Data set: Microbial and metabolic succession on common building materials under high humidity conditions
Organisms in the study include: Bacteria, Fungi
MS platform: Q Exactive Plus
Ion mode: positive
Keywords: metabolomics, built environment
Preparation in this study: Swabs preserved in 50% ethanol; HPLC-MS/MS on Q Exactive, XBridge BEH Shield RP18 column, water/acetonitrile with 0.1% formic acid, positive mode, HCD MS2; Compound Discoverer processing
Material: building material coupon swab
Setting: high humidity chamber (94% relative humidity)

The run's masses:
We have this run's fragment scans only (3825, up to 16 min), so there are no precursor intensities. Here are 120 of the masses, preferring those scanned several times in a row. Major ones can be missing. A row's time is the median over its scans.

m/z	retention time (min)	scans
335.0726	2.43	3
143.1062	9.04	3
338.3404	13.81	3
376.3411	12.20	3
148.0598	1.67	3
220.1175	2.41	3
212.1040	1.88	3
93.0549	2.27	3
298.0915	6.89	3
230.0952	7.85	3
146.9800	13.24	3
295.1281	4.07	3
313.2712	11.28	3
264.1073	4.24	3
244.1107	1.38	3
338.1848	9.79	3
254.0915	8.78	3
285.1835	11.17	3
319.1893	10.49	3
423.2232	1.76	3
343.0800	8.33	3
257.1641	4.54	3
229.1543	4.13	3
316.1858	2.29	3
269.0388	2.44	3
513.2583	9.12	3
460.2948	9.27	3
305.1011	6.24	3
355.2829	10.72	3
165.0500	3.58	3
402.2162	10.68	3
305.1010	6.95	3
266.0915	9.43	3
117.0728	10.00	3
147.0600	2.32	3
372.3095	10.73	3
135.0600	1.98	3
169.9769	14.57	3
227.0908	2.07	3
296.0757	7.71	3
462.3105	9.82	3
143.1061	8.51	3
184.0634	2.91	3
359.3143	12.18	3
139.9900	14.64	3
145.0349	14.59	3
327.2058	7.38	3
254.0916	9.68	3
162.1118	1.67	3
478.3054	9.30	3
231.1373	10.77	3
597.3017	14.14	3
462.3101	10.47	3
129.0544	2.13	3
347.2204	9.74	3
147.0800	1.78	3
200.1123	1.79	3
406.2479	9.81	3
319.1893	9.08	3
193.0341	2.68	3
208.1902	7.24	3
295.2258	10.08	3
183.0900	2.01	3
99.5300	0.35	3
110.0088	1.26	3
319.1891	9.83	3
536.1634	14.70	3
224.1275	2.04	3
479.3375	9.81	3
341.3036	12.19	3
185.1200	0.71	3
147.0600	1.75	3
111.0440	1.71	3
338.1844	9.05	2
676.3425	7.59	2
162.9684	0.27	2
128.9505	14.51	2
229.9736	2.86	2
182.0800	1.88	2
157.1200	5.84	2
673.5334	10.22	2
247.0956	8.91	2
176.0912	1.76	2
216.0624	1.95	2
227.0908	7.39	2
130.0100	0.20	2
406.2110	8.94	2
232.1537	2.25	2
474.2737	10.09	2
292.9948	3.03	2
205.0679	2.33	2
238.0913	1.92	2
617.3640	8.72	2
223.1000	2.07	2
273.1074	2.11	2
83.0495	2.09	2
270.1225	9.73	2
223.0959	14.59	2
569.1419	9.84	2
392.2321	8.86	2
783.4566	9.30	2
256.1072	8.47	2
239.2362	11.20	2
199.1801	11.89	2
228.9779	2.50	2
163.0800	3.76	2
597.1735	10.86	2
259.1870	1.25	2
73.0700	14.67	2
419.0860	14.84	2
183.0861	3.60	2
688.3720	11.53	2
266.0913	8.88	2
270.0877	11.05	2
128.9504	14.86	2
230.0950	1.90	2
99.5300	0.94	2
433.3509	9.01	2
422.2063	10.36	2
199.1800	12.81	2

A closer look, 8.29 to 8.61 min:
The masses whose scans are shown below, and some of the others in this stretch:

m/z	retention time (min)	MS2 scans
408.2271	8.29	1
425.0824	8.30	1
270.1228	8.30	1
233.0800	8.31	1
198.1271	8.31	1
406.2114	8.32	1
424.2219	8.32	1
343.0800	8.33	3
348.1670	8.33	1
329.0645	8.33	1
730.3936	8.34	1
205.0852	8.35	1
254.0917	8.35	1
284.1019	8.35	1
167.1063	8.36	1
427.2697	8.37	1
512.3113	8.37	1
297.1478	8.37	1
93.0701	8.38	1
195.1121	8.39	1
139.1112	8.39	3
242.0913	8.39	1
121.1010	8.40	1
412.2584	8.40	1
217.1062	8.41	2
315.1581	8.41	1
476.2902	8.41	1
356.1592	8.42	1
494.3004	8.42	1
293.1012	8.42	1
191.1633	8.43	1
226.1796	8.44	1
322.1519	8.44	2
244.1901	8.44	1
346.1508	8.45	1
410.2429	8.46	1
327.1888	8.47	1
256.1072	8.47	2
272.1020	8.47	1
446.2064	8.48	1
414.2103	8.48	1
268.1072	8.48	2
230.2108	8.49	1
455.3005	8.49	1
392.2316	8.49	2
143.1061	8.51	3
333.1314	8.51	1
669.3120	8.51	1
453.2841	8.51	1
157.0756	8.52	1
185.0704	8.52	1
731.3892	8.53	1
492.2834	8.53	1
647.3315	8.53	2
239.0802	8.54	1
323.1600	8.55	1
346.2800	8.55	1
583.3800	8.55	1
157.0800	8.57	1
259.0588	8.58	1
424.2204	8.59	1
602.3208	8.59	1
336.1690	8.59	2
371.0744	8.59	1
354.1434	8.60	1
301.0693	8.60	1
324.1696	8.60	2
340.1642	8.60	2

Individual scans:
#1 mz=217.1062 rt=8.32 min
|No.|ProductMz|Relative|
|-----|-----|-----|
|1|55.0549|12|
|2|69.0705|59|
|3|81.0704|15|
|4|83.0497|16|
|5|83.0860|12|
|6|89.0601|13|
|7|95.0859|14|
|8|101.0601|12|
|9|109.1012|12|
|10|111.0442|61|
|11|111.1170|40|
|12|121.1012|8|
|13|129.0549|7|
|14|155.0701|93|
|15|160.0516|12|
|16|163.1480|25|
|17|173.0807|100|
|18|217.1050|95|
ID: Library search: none. Ranked ion formulas (unconfirmed): C10H17O5+ 0.84. The first would be C10H16O5 as [M+H]+. Under C10H17O5+: fragments: 173.0807 C8H13O4+, 155.0701 C8H11O3+, 129.0549 C6H9O3+, 121.1012 C9H13+, 111.1170 C8H15+, 111.0442 C6H7O2+, 109.1012 C8H13+, 101.0601 C5H9O2+, 95.0859 C7H11+, 89.0601 C4H9O2+, 83.0860 C6H11+, 83.0497 C5H7O+, 81.0704 C6H9+, 69.0705 C5H9+, 55.0549 C4H7+. Neutral losses: C6H10O5 to 55.0549.

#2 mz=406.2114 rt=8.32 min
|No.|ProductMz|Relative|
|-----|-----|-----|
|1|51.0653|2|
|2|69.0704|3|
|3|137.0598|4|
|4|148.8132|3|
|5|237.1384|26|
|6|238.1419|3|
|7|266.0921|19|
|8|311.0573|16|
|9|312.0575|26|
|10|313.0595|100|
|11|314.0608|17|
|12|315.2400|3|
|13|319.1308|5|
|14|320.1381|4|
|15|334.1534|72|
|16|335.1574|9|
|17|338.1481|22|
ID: Tentative composition C24H28N3O3+. Another ion of the same compound would help confirm this. Some main peaks are unassigned, so the spectrum may be mixed.

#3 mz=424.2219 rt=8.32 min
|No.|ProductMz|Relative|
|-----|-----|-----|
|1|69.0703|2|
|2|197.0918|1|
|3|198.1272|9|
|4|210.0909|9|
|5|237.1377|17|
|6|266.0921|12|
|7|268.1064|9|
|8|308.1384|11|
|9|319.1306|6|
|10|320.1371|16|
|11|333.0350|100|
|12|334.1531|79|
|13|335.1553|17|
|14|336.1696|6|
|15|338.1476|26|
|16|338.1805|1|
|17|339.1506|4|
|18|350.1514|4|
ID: C24H30N3O4+; most likely C24H29N3O4 as [M+H]+. No structure assigned.

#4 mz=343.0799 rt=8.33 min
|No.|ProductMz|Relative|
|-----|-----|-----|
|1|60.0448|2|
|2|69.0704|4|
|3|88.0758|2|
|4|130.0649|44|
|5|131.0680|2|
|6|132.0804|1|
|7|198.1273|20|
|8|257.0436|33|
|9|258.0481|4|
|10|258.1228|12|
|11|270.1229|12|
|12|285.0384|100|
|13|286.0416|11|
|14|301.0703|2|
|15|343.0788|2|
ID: C18H15O7+; most likely C18H14O7 as [M+H]+. No structure assigned. (p = 0.86).
Assigned peaks: 343.0788 C18H15O7+ precursor; 285.0384 C15H9O6+ (C3H6O lost); 257.0436 C14H9O5+ (C4H6O2 lost)

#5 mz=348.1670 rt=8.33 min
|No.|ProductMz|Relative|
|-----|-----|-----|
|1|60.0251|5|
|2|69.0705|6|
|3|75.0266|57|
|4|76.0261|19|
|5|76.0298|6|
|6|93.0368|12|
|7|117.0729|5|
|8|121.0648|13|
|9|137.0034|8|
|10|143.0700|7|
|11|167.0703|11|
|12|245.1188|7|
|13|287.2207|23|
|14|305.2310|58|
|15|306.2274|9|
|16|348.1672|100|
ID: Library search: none. No formula scored well. By mass alone: 143.0700 C7H11O3+, 121.0648 C8H9O+, 69.0705 C5H9+.

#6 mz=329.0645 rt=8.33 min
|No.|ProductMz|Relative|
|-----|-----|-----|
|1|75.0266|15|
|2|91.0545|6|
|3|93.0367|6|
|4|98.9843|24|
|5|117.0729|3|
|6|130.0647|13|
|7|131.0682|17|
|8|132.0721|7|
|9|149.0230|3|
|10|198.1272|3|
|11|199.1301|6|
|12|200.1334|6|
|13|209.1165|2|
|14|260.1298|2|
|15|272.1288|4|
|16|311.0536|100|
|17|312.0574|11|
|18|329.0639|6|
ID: C17H13O7+; most likely C17H12O7 as [M+H]+. No structure assigned. (p = 0.87).
Assigned peaks: 329.0639 C17H13O7+ precursor; 311.0536 C17H11O6+ (H2O lost); 91.0545 C7H7+

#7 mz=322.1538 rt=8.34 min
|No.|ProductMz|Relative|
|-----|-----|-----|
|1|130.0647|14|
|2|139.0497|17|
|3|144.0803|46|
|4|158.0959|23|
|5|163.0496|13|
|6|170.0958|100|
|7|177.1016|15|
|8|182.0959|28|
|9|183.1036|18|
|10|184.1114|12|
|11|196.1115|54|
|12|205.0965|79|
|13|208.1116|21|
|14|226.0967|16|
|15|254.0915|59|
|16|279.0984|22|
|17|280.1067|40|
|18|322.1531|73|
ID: The ion is C19H20N3O2+. (p = 0.98).
Assigned peaks: 322.1531 C19H20N3O2+ precursor; 280.1067 C16H14N3O2+ (C3H6 lost); 254.0915 C14H12N3O2+ (C5H8 lost); 226.0967 C13H12N3O+ (C6H8O lost); 208.1116 C15H14N+; 205.0965 C11H13N2O2+; 196.1115 C14H14N+; 184.1114 C13H14N+; 183.1036 C13H13N+•; 182.0959 C13H12N+; 177.1016 C10H13N2O+; 170.0958 C12H12N+; 163.0496 C8H7N2O2+; 158.0959 C11H12N+; 144.0803 C10H10N+; 139.0497 C6H7N2O2+; 130.0647 C9H8N+

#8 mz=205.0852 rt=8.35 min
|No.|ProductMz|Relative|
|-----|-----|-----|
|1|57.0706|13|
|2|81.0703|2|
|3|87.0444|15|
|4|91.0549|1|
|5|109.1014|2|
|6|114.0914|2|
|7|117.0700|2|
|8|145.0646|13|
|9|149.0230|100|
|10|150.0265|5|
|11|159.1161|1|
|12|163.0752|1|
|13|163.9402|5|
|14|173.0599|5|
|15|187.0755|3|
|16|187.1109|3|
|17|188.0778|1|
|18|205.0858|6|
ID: The ion is C12H13O3+. (p = 1.00).
Assigned peaks: 205.0858 C12H13O3+ precursor; 173.0599 C11H9O2+ (CH4O lost); 149.0230 C8H5O3+ (C4H8 lost); 145.0646 C10H9O+ (C2H4O2 lost); 87.0444 C4H7O2+; 57.0706 C4H9+

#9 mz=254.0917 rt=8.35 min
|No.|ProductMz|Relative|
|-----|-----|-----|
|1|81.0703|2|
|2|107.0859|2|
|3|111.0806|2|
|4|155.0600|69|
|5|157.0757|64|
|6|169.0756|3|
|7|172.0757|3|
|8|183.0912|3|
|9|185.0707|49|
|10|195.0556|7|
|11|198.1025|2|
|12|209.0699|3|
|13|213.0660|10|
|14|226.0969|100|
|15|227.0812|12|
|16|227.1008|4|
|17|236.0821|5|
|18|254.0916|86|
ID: The ion is C14H12N3O2+. (p = 1.00).
Assigned peaks: 254.0916 C14H12N3O2+ precursor; 236.0821 C14H10N3O+ (H2O lost); 227.0812 C13H11N2O2+ (HCN lost); 226.0969 C13H12N3O+ (CO lost); 213.0660 C12H9N2O2+ (C2H3N lost); 195.0556 C12H7N2O+ (C2H5NO lost); 185.0707 C11H9N2O+ (C3H3NO lost); 157.0757 C10H9N2+ (C4H3NO2 lost); 155.0600 C10H7N2+ (C4H5NO2 lost)

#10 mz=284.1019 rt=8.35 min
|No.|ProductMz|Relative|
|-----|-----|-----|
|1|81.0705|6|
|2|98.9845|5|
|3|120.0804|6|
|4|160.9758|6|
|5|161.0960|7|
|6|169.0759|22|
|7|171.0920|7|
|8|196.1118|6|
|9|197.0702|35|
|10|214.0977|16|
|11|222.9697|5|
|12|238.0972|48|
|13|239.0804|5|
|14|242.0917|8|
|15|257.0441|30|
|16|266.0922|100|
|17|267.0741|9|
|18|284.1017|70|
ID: The ion is C15H14N3O3+. (p = 0.98).
Assigned peaks: 284.1017 C15H14N3O3+ precursor; 266.0922 C15H12N3O2+ (H2O lost); 242.0917 C13H12N3O2+ (C2H2O lost); 239.0804 C14H11N2O2+ (CH3NO lost); 238.0972 C14H12N3O+ (CH2O2 lost); 214.0977 C12H12N3O+ (C3H2O2 lost); 197.0702 C12H9N2O+ (C3H5NO2 lost); 196.1118 C14H14N+ (CN2O3 lost); 171.0920 C11H11N2+; 169.0759 C11H9N2+; 120.0804 C8H10N+; 81.0705 C6H9+

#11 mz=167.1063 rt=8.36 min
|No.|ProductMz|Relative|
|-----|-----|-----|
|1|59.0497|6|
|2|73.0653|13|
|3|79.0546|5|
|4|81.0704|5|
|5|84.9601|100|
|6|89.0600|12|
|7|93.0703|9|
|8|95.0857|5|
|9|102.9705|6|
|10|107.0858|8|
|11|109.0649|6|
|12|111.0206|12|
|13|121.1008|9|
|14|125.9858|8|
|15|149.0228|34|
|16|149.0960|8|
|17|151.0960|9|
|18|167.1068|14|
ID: C10H15O2+; most likely C10H14O2 as [M+H]+. No structure assigned. Some main peaks are unassigned, so the spectrum may be mixed.

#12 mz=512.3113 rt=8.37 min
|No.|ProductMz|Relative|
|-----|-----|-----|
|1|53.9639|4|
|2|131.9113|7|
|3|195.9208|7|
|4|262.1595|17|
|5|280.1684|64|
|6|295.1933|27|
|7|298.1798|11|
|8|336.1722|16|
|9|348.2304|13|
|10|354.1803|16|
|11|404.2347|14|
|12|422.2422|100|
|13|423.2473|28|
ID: Tentative composition C29H42N3O5+. Another ion of the same compound would help confirm this. (p = 0.61).
Assigned peaks: 422.2422 C25H32N3O3+ (C4H10O2 lost); 404.2347 C27H32O3+•; 354.1803 C20H24N3O3+; 348.2304 C21H32O4+•; 336.1722 C22H24O3+•; 298.1798 C19H24NO2+; 295.1933 C20H25NO+•; 280.1684 C19H22NO+; 262.1595 C19H20N+

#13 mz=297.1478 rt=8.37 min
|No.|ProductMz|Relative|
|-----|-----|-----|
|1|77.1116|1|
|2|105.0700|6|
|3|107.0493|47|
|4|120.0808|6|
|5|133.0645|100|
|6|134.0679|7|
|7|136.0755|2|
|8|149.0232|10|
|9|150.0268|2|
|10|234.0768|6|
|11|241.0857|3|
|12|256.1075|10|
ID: The ion is C19H21O3+. (p = 0.97).
Assigned peaks: 149.0232 C8H5O3+; 133.0645 C9H9O+; 107.0493 C7H7O+; 105.0700 C8H9+

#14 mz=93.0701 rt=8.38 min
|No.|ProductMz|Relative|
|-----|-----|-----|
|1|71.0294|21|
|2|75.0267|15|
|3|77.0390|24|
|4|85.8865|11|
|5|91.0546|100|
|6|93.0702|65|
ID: Tentative composition C7H9+.

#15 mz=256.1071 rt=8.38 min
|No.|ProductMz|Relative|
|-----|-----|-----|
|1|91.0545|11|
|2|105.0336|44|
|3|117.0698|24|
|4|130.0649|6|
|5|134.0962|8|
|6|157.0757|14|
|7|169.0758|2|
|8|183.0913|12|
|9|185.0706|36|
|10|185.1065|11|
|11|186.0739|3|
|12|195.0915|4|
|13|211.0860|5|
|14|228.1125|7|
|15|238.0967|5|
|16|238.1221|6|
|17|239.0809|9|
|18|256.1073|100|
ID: The ion is C14H14N3O2+. (p = 0.99).
Assigned peaks: 256.1073 C14H14N3O2+ precursor; 239.0809 C14H11N2O2+ (NH3 lost); 238.0967 C14H12N3O+ (H2O lost); 228.1125 C13H14N3O+ (CO lost); 211.0860 C13H11N2O+ (CH3NO lost); 195.0915 C13H11N2+ (CH3NO2 lost); 185.1065 C12H13N2+ (C2HNO2 lost); 185.0706 C11H9N2O+ (C3H5NO lost); 183.0913 C12H11N2+ (C2H3NO2 lost); 169.0758 C11H9N2+ (C3H5NO2 lost); 157.0757 C10H9N2+ (C4H5NO2 lost); 130.0649 C9H8N+; 117.0698 C9H9+; 105.0336 C7H5O+; 91.0545 C7H7+

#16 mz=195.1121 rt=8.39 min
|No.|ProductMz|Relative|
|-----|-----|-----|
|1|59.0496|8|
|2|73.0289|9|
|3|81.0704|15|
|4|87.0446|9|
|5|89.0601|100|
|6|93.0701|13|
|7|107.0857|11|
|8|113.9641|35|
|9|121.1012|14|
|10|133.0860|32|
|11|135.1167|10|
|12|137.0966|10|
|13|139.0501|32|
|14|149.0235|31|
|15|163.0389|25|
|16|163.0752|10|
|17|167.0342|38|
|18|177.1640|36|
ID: C10H15N2O2+; most likely C10H14N2O2 as [M+H]+. No structure assigned.

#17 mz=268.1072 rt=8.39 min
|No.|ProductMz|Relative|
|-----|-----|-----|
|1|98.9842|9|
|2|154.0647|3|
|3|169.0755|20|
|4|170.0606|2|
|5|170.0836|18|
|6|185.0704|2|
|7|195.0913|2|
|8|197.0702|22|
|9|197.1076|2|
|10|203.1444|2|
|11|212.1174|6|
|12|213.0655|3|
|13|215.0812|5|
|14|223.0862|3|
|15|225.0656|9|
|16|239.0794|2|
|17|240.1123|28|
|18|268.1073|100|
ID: The ion is C15H14N3O2+. (p = 1.00).
Assigned peaks: 268.1073 C15H14N3O2+ precursor; 240.1123 C14H14N3O+ (CO lost); 225.0656 C13H9N2O2+ (C2H5N lost); 223.0862 C14H11N2O+ (CH3NO lost); 215.0812 C12H11N2O2+ (C3H3N lost); 213.0655 C12H9N2O2+ (C3H5N lost); 212.1174 C13H14N3+ (C2O2 lost); 197.1076 C13H13N2+ (C2HNO2 lost); 197.0702 C12H9N2O+ (C3H5NO lost); 195.0913 C13H11N2+ (C2H3NO2 lost); 185.0704 C11H9N2O+ (C4H5NO lost); 170.0836 C11H10N2+•; 170.0606 C11H8NO+ (C4H6N2O lost); 169.0755 C11H9N2+ (C4H5NO2 lost); 154.0647 C11H8N+

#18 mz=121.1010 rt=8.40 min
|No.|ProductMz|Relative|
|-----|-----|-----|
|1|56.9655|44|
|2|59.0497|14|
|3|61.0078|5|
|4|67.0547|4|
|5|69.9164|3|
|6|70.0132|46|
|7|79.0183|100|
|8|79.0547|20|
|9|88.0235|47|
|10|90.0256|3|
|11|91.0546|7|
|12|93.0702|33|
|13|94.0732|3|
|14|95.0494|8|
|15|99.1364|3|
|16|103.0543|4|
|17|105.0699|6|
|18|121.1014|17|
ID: The ion is C9H13+. A better scan would help confirm this. Some main peaks are unassigned, so the spectrum may be mixed.

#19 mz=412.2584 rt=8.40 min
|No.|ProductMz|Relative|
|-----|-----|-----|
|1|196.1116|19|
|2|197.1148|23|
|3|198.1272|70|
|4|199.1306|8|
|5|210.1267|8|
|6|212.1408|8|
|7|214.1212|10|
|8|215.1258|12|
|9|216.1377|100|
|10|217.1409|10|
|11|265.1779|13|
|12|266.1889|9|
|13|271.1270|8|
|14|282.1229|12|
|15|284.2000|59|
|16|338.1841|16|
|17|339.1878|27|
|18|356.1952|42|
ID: C24H34N3O3+; most likely C24H33N3O3 as [M+H]+. No structure assigned. (p = 0.98). Class: Carboxylic acids and derivatives.
Assigned peaks: 356.1952 C20H26N3O3+ (C4H8 lost); 284.2000 C19H26NO+; 282.1229 C16H16N3O2+; 265.1779 C14H23N3O2+•; 216.1377 C14H18NO+; 210.1267 C15H16N+; 198.1272 C14H16N+; 196.1116 C14H14N+

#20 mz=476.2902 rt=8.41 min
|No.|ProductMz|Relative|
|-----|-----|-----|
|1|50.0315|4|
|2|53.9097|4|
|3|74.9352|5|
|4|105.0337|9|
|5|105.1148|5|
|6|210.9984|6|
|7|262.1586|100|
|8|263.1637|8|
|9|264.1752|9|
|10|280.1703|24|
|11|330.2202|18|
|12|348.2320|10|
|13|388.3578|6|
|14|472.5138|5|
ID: Tentative composition C29H38N3O3+. Another ion of the same compound would help confirm this. (p = 0.71).
Assigned peaks: 348.2320 C24H30NO+; 330.2202 C24H28N+; 280.1703 C19H22NO+; 264.1752 C19H22N+; 262.1586 C19H20N+; 105.0337 C7H5O+

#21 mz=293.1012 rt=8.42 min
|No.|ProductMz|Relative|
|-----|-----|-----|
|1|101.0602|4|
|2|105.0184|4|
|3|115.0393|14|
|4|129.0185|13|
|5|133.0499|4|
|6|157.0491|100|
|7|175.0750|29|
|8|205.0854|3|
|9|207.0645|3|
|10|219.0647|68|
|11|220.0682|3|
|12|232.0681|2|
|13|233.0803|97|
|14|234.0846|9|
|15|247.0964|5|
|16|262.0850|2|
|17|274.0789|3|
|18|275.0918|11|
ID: C15H17O6+; most likely C15H16O6 as [M+H]+. No structure assigned. (p = 0.93).
Assigned peaks: 275.0918 C15H15O5+ (H2O lost); 247.0964 C14H15O4+ (CH2O2 lost); 233.0803 C13H13O4+ (C2H4O2 lost); 219.0647 C12H11O4+ (C3H6O2 lost); 175.0750 C11H11O2+; 157.0491 C7H9O4+; 133.0499 C5H9O4+; 129.0185 C5H5O4+; 115.0393 C5H7O3+; 105.0184 C3H5O4+

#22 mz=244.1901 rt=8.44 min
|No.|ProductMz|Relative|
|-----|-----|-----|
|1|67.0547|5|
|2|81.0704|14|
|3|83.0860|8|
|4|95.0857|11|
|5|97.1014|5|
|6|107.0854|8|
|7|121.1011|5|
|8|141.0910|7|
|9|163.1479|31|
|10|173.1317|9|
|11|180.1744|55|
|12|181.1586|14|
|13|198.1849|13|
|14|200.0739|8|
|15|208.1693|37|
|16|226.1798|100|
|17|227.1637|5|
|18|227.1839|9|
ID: C13H26NO3+; most likely C13H25NO3 as [M+H]+. No structure assigned. (p = 0.98). Class: Fatty Acyls.
Assigned peaks: 227.1637 C13H23O3+ (NH3 lost); 226.1798 C13H24NO2+ (H2O lost); 208.1693 C13H22NO+ (2 H2O lost); 198.1849 C12H24NO+ (CH2O2 lost); 181.1586 C12H21O+ (CH5NO2 lost); 180.1744 C12H22N+ (CH2O2 + H2O lost); 173.1317 C13H17+; 163.1479 C12H19+; 141.0910 C8H13O2+; 121.1011 C9H13+; 107.0854 C8H11+; 97.1014 C7H13+; 95.0857 C7H11+; 83.0860 C6H11+; 81.0704 C6H9+; 67.0547 C5H7+
Ranked candidates for C13H25NO3 [M+H]+: 21% 13-amino-13-oxotridecanoic acid, NC(=O)CCCCCCCCCCCC(=O)O (in silico); 79% none of these

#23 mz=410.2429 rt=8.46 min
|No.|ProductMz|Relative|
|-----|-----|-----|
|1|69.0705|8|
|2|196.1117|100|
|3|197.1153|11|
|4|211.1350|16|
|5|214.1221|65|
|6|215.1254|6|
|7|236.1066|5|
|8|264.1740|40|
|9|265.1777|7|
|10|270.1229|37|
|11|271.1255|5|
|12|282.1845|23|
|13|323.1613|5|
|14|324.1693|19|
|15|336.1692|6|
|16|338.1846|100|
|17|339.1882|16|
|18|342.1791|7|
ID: C24H32N3O3+; most likely C24H31N3O3 as [M+H]+. No structure assigned. (p = 0.98).
Assigned peaks: 336.1692 C20H22N3O2+ (C4H10O lost); 324.1693 C19H22N3O2+ (C5H10O lost); 282.1845 C19H24NO+; 270.1229 C15H16N3O2+; 264.1740 C19H22N+; 236.1066 C16H14NO+; 214.1221 C14H16NO+; 211.1350 C15H17N+•; 196.1117 C14H14N+; 69.0705 C5H9+

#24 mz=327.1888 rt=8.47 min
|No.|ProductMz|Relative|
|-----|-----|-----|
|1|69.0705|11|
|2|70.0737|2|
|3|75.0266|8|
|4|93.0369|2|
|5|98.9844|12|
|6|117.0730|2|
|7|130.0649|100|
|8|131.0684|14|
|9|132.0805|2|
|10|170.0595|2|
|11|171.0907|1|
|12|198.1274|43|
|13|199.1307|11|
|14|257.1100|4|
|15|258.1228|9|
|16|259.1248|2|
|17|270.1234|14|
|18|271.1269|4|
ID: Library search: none. No formula scored well. By mass alone: 130.0649 C9H8N+, 69.0705 C5H9+. Possible markers: 130.0649 (indole methylene).

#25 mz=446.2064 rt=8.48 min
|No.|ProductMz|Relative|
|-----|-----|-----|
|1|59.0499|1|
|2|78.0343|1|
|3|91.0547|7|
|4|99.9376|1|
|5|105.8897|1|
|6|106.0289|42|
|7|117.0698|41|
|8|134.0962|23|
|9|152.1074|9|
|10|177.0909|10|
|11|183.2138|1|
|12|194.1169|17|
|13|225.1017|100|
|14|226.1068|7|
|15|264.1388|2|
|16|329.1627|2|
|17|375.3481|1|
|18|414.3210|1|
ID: C26H28N3O4+; most likely C26H27N3O4 as [M+H]+. No structure assigned. (p = 0.95). Class: Carboxylic acids and derivatives.
Assigned peaks: 225.1017 C14H13N2O+; 194.1169 C11H16NO2+; 177.0909 C11H13O2+; 152.1074 C9H14NO+; 134.0962 C9H12N+; 117.0698 C9H9+; 106.0289 C6H4NO+; 91.0547 C7H7+
Ranked candidates for C26H27N3O4 [M+H]+: 19% CC(=O)OCC(Cc1ccccc1)NC(=O)C(Cc1ccccc1)NC(=O)c1cccnc1 (in silico); 81% none of these

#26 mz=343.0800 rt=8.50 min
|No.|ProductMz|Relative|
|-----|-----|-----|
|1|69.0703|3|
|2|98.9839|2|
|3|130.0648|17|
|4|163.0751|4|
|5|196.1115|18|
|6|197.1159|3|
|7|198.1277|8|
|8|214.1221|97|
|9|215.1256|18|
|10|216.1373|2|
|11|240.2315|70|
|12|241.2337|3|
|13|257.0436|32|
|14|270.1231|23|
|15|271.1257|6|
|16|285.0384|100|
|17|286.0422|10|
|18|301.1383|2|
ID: Tentative composition C18H15O7+. A better scan would help confirm this. Some main peaks are unassigned, so the spectrum may be mixed.

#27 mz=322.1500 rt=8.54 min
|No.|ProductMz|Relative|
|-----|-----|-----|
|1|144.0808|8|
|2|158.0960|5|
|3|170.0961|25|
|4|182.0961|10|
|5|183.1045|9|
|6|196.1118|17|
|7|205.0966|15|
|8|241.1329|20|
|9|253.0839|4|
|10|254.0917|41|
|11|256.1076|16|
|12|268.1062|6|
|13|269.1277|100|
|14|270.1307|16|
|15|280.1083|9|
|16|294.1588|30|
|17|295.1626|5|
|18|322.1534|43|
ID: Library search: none. No formula scored well.

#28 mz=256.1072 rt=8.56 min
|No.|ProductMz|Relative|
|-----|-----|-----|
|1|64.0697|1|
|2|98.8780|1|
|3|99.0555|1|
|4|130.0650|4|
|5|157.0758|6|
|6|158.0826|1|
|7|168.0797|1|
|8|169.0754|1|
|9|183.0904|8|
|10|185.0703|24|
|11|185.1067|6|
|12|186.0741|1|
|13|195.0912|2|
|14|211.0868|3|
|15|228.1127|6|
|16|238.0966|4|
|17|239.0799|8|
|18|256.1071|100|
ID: Tentatively 3-(1H-indol-3-ylmethylidene)-6-methylpiperazine-2,5-dione, CC1NC(=O)C(=Cc2c[nH]c3ccccc23)NC1=O (C14H13N3O2, [M+H]+). (p = 0.64).
Assigned peaks: 256.1071 C14H14N3O2+ precursor; 238.0966 C14H12N3O+ (H2O lost); 228.1127 C13H14N3O+ (CO lost); 211.0868 C13H11N2O+ (CH3NO lost); 195.0912 C13H11N2+ (CH3NO2 lost); 185.1067 C12H13N2+ (C2HNO2 lost); 185.0703 C11H9N2O+ (C3H5NO lost); 169.0754 C11H9N2+ (C3H5NO2 lost); 157.0758 C10H9N2+ (C4H5NO2 lost); 130.0650 C9H8N+; 99.0555 C4H7N2O+
Ranked candidates for C14H13N3O2 [M+H]+: 64% 3-(1H-indol-3-ylmethylidene)-6-methylpiperazine-2,5-dione, CC1NC(=O)C(=Cc2c[nH]c3ccccc23)NC1=O; 4% CC12Cc3c([nH]c4ccccc34)CN1C(=O)NC2=O; 32% none of these

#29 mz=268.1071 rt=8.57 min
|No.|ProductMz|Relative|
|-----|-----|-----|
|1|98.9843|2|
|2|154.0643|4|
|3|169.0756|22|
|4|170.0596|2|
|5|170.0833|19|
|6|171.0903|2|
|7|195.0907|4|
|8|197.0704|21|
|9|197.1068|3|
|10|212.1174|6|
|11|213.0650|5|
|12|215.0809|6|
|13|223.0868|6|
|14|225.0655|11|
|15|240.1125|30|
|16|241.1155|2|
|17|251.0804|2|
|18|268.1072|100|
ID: The ion is C15H14N3O2+. (p = 1.00).
Assigned peaks: 268.1072 C15H14N3O2+ precursor; 251.0804 C15H11N2O2+ (NH3 lost); 240.1125 C14H14N3O+ (CO lost); 225.0655 C13H9N2O2+ (C2H5N lost); 223.0868 C14H11N2O+ (CH3NO lost); 215.0809 C12H11N2O2+ (C3H3N lost); 213.0650 C12H9N2O2+ (C3H5N lost); 212.1174 C13H14N3+ (C2O2 lost); 197.1068 C13H13N2+ (C2HNO2 lost); 197.0704 C12H9N2O+ (C3H5NO lost); 195.0907 C13H11N2+ (C2H3NO2 lost); 170.0833 C11H10N2+•; 170.0596 C11H8NO+ (C4H6N2O lost); 169.0756 C11H9N2+ (C4H5NO2 lost); 154.0643 C11H8N+

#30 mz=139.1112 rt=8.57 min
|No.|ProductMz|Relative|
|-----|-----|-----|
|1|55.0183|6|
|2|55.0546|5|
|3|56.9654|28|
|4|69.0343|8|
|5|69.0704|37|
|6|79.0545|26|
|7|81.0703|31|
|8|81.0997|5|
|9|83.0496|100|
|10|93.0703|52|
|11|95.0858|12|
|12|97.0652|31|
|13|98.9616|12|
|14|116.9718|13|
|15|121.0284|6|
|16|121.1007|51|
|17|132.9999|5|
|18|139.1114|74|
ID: The ion is C9H15O+. (p = 1.00).
Assigned peaks: 139.1114 C9H15O+ precursor; 121.1007 C9H13+ (H2O lost); 97.0652 C6H9O+ (C3H6 lost); 95.0858 C7H11+ (C2H4O lost); 93.0703 C7H9+ (C2H6O lost); 83.0496 C5H7O+ (C4H8 lost); 81.0703 C6H9+ (C3H6O lost); 79.0545 C6H7+ (C3H8O lost); 69.0704 C5H9+ (C4H6O lost); 69.0343 C4H5O+ (C5H10 lost); 55.0546 C4H7+ (C5H8O lost); 55.0183 C3H3O+ (C6H12 lost)

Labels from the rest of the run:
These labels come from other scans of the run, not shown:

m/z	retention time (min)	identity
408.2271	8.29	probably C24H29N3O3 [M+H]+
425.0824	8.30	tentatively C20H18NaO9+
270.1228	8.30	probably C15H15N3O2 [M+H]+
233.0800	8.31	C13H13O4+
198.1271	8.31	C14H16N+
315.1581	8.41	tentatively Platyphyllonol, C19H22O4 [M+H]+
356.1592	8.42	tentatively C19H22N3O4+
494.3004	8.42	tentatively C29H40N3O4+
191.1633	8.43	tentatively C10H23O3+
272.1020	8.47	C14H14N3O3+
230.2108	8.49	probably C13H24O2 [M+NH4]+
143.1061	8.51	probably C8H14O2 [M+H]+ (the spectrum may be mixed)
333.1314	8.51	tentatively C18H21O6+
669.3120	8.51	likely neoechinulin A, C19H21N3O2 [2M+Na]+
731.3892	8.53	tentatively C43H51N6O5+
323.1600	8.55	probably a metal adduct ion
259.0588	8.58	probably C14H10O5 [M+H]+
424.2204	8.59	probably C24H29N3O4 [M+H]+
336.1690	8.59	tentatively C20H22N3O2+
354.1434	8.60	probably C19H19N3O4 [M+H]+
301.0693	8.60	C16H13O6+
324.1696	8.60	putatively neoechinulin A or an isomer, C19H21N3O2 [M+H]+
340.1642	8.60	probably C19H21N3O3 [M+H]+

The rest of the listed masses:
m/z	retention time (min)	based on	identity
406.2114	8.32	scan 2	tentatively C24H28N3O3+ (the spectrum may be mixed)
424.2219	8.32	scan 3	probably C24H29N3O4 [M+H]+
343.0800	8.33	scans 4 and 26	probably C18H14O7 [M+H]+
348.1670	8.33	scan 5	no label
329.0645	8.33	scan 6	probably C17H12O7 [M+H]+
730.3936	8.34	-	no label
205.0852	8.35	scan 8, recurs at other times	C12H13O3+ (perhaps background, or a peak's tail)
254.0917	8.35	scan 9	C14H12N3O2+
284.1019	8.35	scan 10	C15H14N3O3+
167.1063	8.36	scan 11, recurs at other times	probably C10H14O2 [M+H]+ (the spectrum may be mixed) (perhaps background, or a peak's tail)
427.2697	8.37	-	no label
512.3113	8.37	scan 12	tentatively C29H42N3O5+
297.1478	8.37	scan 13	C19H21O3+
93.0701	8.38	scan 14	tentatively C7H9+
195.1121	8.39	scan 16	probably C10H14N2O2 [M+H]+
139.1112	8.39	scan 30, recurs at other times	C9H15O+ (perhaps background, or a peak's tail)
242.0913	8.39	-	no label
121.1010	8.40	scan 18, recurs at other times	probably C9H13+ (the spectrum may be mixed) (perhaps background, or a peak's tail)
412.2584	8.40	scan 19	probably C24H33N3O3 [M+H]+
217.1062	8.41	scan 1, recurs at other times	no label (perhaps background, or a peak's tail)
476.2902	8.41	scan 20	tentatively C29H38N3O3+
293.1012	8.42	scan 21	probably C15H16O6 [M+H]+
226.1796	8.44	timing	probably [M+H-H2O]+ of the molecule that gives 244.1901 (C13H25NO3)
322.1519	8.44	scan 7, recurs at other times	C19H20N3O2+ (perhaps background, or a peak's tail)
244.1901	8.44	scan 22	probably C13H25NO3 [M+H]+
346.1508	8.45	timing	probably [M+Na]+ of the molecule that gives 669.3120 (likely neoechinulin A)
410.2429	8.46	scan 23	probably C24H31N3O3 [M+H]+
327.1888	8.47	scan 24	no label
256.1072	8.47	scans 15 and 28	tentatively 3-(1H-indol-3-ylmethylidene)-6-methylpiperazine-2,5-dione, C14H13N3O2 [M+H]+
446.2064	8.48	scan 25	probably C26H27N3O4 [M+H]+
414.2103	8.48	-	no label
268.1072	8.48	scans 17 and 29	C15H14N3O2+
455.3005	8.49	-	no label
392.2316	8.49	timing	probably [M+H-H2O]+ of the molecule that gives 410.2429 (C24H31N3O3)
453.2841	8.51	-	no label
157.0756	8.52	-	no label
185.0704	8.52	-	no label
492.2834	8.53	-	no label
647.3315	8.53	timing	probably [2M+H]+ of the molecule that gives 324.1696 (putatively neoechinulin A or an isomer)
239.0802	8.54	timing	probably [M+H-NH3]+ of the molecule that gives 256.1072 (C14H13N3O2)
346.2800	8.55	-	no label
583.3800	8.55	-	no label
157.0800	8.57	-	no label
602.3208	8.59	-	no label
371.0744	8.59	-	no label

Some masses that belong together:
- At 8.44 min, 2 masses probably come from one molecule, C13H25NO3: 244.1901 [M+H]+ and 226.1796 [M+H-H2O]+.
- At 8.46 min, 2 masses probably come from one molecule, C24H31N3O3: 410.2429 [M+H]+ and 392.2316 [M+H-H2O]+.
- At 8.47 min, 2 masses probably come from one molecule, tentatively 3-(1H-indol-3-ylmethylidene)-6-methylpiperazine-2,5-dione (C14H13N3O2): 256.1072 [M+H]+ and 239.0802 [M+H-NH3]+.
- At 8.51 min, 2 masses probably come from one molecule, likely neoechinulin A (C19H21N3O2): 669.3120 [2M+Na]+ and 346.1508 [M+Na]+.
- At 8.60 min, 2 masses probably come from one molecule, putatively neoechinulin A or an isomer (C19H21N3O2): 324.1696 [M+H]+ and 647.3315 [2M+H]+.